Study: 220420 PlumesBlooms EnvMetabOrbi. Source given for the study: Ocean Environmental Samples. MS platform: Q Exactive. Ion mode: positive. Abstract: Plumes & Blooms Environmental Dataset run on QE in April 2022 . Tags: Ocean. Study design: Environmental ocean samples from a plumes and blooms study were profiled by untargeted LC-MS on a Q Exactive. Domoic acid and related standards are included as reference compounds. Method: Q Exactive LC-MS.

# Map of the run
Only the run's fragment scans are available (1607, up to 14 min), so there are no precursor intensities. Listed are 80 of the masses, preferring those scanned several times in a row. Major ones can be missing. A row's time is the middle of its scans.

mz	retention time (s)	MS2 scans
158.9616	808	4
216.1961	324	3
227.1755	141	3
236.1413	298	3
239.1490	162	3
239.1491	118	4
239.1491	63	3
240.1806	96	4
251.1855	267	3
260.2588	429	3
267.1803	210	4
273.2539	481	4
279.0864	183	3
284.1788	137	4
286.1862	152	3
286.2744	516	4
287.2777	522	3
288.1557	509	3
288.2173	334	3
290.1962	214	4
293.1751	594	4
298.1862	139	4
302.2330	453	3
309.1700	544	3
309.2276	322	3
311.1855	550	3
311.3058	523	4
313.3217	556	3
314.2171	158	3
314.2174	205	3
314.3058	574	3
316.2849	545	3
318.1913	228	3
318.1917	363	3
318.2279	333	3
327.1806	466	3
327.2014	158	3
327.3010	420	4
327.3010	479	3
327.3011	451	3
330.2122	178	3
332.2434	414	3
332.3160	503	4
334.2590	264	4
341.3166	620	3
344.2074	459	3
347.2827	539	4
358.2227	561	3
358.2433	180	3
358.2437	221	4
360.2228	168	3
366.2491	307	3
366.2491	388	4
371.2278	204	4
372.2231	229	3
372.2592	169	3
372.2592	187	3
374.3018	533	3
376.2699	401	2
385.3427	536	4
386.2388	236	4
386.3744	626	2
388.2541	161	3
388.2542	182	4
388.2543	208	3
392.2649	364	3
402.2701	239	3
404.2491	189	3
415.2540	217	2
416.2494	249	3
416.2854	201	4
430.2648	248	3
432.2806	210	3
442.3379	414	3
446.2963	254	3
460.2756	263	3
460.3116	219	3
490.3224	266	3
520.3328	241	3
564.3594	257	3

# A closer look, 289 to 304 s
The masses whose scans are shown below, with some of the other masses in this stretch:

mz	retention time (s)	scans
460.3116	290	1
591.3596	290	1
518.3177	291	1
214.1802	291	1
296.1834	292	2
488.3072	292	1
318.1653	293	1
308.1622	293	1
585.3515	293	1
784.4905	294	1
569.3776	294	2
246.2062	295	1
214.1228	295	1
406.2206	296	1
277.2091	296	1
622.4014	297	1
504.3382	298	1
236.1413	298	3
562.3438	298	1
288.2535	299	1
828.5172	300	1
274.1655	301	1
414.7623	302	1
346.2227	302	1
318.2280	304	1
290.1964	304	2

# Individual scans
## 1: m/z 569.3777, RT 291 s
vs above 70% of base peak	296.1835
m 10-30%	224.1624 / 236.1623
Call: Tentative composition C28H54N2NaO8+. Another ion of the same compound would help confirm this. Confidence 0.77.
Peak formulas, by exact mass: 224.1624: C11H23NNaO2+; 236.1623: C12H23NNaO2+; 296.1835: C14H27NNaO4+

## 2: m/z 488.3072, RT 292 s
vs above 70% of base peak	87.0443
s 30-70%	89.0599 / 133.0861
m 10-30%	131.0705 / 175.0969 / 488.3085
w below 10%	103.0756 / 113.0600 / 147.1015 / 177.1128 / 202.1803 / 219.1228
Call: Ion C21H46NO11+, likely [M+NH4]+ of C21H42O11; structure open. Confidence 0.97.
Chance of each structure: OCCOCCOCCOCCOCCOCCOCCOCCOCCOCC1CO1 as [M+NH4]+ 12%; COCCOCCOCCOCCOCCOCCOCCOCCOCCC(=O)OC as [M+NH4]+ 9%; NCOCCOCCOCCOCCOCCOCCOCCOCCOCCOCCO as [M+H]+ 5%; other 74%
Peak formulas, by exact mass: 87.0443: C4H7O2+; 89.0599: C4H9O2+; 103.0756: C5H11O2+; 113.0600: C6H9O2+; 131.0705: C6H11O3+; 133.0861: C6H13O3+; 147.1015: C7H15O3+; 175.0969: C8H15O4+; 177.1128: C8H17O4+; 202.1803: C11H24NO2+; 219.1228: C10H19O5+; 488.3085: precursor

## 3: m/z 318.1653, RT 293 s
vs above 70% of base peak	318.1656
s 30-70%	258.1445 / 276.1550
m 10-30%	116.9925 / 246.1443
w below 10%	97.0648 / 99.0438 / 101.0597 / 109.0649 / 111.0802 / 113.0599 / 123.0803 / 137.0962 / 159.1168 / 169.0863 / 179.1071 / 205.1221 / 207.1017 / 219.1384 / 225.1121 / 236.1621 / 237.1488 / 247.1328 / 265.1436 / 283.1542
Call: Neutral losses: C2H2O to 276.1550, C2H4O2 to 258.1445. Low-mass fragments fit 123.0803 C8H11O+, 113.0599 C6H9O2+, 97.0648 C6H9O+.

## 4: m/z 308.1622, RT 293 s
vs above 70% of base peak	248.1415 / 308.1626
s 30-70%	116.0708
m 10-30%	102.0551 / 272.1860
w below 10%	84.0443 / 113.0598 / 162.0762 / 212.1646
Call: Tentative composition C18H23NNaO2+. Another ion of the same compound would help confirm this. Confidence 0.64.
Peak formulas, by exact mass: 102.0551: C4H8NO2+; 113.0598: C6H9O2+; 116.0708: C5H10NO2+; 248.1415: C16H19NNa+ (loss of C2H4O2); 308.1626: precursor

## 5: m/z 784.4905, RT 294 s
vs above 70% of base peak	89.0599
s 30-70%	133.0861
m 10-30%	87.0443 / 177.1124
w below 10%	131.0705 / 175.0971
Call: [M+NH4]+ of C34H70O18, probably HO-PEG17-OH, OCCOCCOCCOCCOCCOCCOCCOCCOCCOCCOCCOCCOCCOCCOCCOCCOCCO. Confidence 0.87. Class: Organooxygen compounds.
Chance of each structure for C34H70O18 [M+NH4]+: HO-PEG17-OH, OCCOCCOCCOCCOCCOCCOCCOCCOCCOCCOCCOCCOCCOCCOCCOCCOCCO 87%; other 13%
Peak formulas, by exact mass: 87.0443: C4H7O2+; 89.0599: C4H9O2+ (piece *CCOCCO); 131.0705: C6H11O3+; 133.0861: C6H13O3+ (piece *CCOCCOCCO); 177.1124: C8H17O4+ (piece *CCOCCOCCOCCO)

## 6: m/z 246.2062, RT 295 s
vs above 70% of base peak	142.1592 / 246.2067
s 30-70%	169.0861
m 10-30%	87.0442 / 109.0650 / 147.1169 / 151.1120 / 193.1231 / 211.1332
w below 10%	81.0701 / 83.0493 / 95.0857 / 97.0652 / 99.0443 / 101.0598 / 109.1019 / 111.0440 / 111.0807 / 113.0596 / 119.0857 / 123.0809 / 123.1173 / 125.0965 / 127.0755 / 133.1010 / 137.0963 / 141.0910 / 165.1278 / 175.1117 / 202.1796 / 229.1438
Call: Tentative composition C13H28NO3+. This spectrum alone may not be enough to confirm it. Confidence 0.74.
Peak formulas, by exact mass: 81.0701: C6H9+; 83.0493: C5H7O+; 87.0442: C4H7O2+; 95.0857: C7H11+; 97.0652: C6H9O+; 101.0598: C5H9O2+; 109.0650: C7H9O+; 109.1019: C8H13+; 111.0807: C7H11O+; 113.0596: C6H9O2+; 119.0857: C9H11+; 123.0809: C8H11O+; 123.1173: C9H15+; 127.0755: C7H11O2+; 147.1169: C11H15+; 151.1120: C10H15O+; 165.1278: C11H17O+; 246.2067: precursor

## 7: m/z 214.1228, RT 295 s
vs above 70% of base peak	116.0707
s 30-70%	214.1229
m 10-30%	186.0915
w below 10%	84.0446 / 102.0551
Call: Ion formula C14H16NO+; adduct and structure open. This scan alone may not settle the call. Some main peaks are unassigned, so the spectrum may be mixed.

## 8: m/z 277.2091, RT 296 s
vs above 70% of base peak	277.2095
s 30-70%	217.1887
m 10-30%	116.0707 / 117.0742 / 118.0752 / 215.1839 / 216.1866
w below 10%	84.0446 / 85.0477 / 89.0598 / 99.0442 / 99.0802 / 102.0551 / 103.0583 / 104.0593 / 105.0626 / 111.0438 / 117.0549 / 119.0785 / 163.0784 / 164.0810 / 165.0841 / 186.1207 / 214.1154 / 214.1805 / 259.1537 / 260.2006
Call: Neutral losses: C2H4O2 to 217.1887.

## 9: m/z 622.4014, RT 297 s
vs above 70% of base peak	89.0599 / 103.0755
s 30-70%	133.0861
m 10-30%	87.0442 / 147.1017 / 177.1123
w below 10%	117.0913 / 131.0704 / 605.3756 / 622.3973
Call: Tentatively COCCOCCOCCOCCOCCOCCOCCOCCOCCOCCOCCOCCOCCO (C27H56O14, [M+NH4]+). Confidence 0.65. Class: Organooxygen compounds.
Chance of each structure for C27H56O14 [M+NH4]+: COCCOCCOCCOCCOCCOCCOCCOCCOCCOCCOCCOCCOCCO 65%; other 35%
Peak formulas, by exact mass: 87.0442: C4H7O2+; 89.0599: C4H9O2+; 103.0755: C5H11O2+; 117.0913: C6H13O2+; 133.0861: C6H13O3+; 147.1017: C7H15O3+; 177.1123: C8H17O4+; 605.3756: C27H57O14+ (loss of NH3); 622.3973: precursor

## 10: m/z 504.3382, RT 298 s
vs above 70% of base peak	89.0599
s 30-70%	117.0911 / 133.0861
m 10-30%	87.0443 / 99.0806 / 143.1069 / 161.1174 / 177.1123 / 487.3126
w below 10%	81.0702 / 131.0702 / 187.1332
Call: Ion C22H50NO11+, likely [M+NH4]+ of C22H46O11; structure open. Confidence 0.97. Class: Organooxygen compounds.
Peak formulas, by exact mass: 81.0702: C6H9+; 87.0443: C4H7O2+; 89.0599: C4H9O2+; 99.0806: C6H11O+; 117.0911: C6H13O2+; 133.0861: C6H13O3+; 143.1069: C8H15O2+; 161.1174: C8H17O3+; 177.1123: C8H17O4+; 187.1332: C10H19O3+; 487.3126: C22H47O11+ (loss of NH3)

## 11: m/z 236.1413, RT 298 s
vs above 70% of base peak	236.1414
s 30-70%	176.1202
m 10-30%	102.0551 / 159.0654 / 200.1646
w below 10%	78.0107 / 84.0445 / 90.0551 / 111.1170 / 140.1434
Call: Ion C11H23ClNO2+, likely [M+H]+ of C11H22ClNO2; structure open. Confidence 0.95. Class: Carboxylic acids and derivatives.
Peak formulas, by exact mass: 78.0107: C2H5ClN+; 84.0445: C4H6NO+; 90.0551: C3H8NO2+; 102.0551: C4H8NO2+; 140.1434: C9H18N+ (loss of C2H5ClO2); 176.1202: C9H19ClN+ (loss of C2H4O2); 200.1646: C11H22NO2+ (loss of HCl); 236.1414: precursor

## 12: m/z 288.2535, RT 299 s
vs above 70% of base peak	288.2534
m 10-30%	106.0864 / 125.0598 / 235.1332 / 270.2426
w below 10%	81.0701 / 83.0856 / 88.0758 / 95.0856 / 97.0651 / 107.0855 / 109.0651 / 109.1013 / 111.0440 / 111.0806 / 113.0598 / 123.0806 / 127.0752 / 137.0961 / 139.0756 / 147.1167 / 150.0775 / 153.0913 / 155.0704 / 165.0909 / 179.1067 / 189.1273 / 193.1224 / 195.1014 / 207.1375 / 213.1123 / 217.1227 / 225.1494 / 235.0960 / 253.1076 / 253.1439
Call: Ion formula C16H34NO3+; adduct and structure open. Confidence 0.98.
Peak formulas, by exact mass: 81.0701: C6H9+; 83.0856: C6H11+; 88.0758: C4H10NO+; 95.0856: C7H11+; 97.0651: C6H9O+; 106.0864: C4H12NO2+; 107.0855: C8H11+; 109.0651: C7H9O+; 109.1013: C8H13+; 111.0440: C6H7O2+; 111.0806: C7H11O+; 113.0598: C6H9O2+; 123.0806: C8H11O+; 125.0598: C7H9O2+; 127.0752: C7H11O2+; 137.0961: C9H13O+; 139.0756: C8H11O2+; 147.1167: C11H15+; 153.0913: C9H13O2+; 270.2426: C16H32NO2+ (loss of H2O); 288.2534: precursor

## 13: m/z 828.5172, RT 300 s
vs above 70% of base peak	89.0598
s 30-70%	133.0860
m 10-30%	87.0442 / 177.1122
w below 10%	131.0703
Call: [M+NH4]+ of C36H74O19, probably OCCOCCOCCOCCOCCOCCOCCOCCOCCOCCOCCOCCOCCOCCOCCOCCOCCOCCO. Confidence 0.70. Class: Organooxygen compounds.
Chance of each structure for C36H74O19 [M+NH4]+: OCCOCCOCCOCCOCCOCCOCCOCCOCCOCCOCCOCCOCCOCCOCCOCCOCCOCCO 70%; other 30%
Peak formulas, by exact mass: 87.0442: C4H7O2+; 89.0598: C4H9O2+ (piece *CCOCCO); 131.0703: C6H11O3+; 133.0860: C6H13O3+ (piece *CCOCCOCCO); 177.1122: C8H17O4+ (piece *CCOCCOCCOCCO)

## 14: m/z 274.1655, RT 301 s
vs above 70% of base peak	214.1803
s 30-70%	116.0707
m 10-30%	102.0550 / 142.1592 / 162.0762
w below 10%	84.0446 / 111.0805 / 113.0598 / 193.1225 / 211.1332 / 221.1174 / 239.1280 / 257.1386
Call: Ion formula C13H24NO5+; adduct and structure open. Confidence 0.95.
Peak formulas, by exact mass: 113.0598: C6H9O2+; 162.0762: C6H12NO4+; 193.1225: C12H17O2+; 221.1174: C13H17O3+ (loss of 2 H2O + NH3); 239.1280: C13H19O4+ (loss of H2O + NH3); 257.1386: C13H21O5+ (loss of NH3)

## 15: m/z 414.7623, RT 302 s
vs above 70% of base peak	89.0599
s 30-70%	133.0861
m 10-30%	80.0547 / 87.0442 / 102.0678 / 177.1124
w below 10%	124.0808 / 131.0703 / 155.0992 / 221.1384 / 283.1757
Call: Low-mass fragments fit 133.0861 C6H13O3+, 89.0599 C4H9O2+, 87.0442 C4H7O2+. Commonly read as 133.0861 (polyethylene glycol unit), 89.0599 (polyethylene glycol unit), though other structures fit.

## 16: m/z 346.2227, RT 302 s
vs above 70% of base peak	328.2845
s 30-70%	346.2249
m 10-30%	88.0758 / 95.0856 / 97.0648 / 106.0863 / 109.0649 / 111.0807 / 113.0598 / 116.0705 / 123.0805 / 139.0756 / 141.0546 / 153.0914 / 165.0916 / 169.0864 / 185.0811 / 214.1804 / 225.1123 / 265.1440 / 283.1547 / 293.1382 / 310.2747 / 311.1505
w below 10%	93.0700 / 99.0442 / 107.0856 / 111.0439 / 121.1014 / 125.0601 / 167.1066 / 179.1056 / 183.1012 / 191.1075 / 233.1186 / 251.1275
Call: Tentative composition C17H32NO6+. Confidence 0.56.
Peak formulas, by exact mass: 88.0758: C4H10NO+; 93.0700: C7H9+; 95.0856: C7H11+; 97.0648: C6H9O+; 99.0442: C5H7O2+; 106.0863: C4H12NO2+; 107.0856: C8H11+; 109.0649: C7H9O+; 111.0439: C6H7O2+; 111.0807: C7H11O+; 113.0598: C6H9O2+; 116.0705: C5H10NO2+; 121.1014: C9H13+; 123.0805: C8H11O+; 125.0601: C7H9O2+; 139.0756: C8H11O2+; 141.0546: C7H9O3+; 153.0914: C9H13O2+; 165.0916: C10H13O2+; 167.1066: C10H15O2+; 169.0864: C9H13O3+; 183.1012: C10H15O3+; 185.0811: C9H13O4+; 214.1804: C12H24NO2+; 251.1275: C14H19O4+; 265.1440: C15H21O4+; 283.1547: C15H23O5+; 346.2249: precursor

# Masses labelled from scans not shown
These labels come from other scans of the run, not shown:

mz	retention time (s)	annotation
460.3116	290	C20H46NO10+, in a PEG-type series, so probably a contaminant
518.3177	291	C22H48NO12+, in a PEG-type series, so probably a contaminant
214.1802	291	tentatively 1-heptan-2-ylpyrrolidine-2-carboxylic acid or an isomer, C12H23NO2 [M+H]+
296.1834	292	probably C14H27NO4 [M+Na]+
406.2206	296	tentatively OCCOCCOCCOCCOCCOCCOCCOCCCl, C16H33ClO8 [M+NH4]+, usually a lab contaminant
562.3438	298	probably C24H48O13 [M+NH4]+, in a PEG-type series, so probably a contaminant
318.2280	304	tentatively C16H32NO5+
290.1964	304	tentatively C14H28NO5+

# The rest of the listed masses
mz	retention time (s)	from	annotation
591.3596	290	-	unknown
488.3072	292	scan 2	probably C21H42O11 [M+NH4]+, in a PEG-type series, so probably a contaminant
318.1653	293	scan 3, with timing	probably [M+2Na-H]+ of the molecule that gives 296.1834 (C14H27NO4)
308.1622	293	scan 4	tentatively C18H23NNaO2+
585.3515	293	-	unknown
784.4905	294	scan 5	likely HO-PEG17-OH, C34H70O18 [M+NH4]+, usually a lab contaminant
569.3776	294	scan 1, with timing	probably [2M+Na]+ of the molecule that gives 296.1834 (C14H27NO4)
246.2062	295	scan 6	tentatively C13H28NO3+
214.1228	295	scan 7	probably C14H16NO+ (the spectrum may be mixed)
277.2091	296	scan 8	unknown
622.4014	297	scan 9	tentatively COCCOCCOCCOCCOCCOCCOCCOCCOCCOCCOCCOCCOCCO, C27H56O14 [M+NH4]+, usually a lab contaminant
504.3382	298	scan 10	probably C22H46O11 [M+NH4]+, in a PEG-type series, so probably a contaminant
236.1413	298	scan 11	probably C11H22ClNO2 [M+H]+
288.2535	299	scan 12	C16H34NO3+
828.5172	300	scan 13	likely OCCOCCOCCOCCOCCOCCOCCOCCOCCOCCOCCOCCOCCOCCOCCOCCOCCOCCO, C36H74O19 [M+NH4]+, usually a lab contaminant
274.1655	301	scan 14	C13H24NO5+
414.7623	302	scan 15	unknown
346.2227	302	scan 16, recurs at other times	tentatively C17H32NO6+ (perhaps background, or a peak's tail)

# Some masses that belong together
- At 292 s, 3 masses probably come from one molecule, C14H27NO4: 296.1834 [M+Na]+, 318.1653 [M+2Na-H]+ and 569.3776 [2M+Na]+.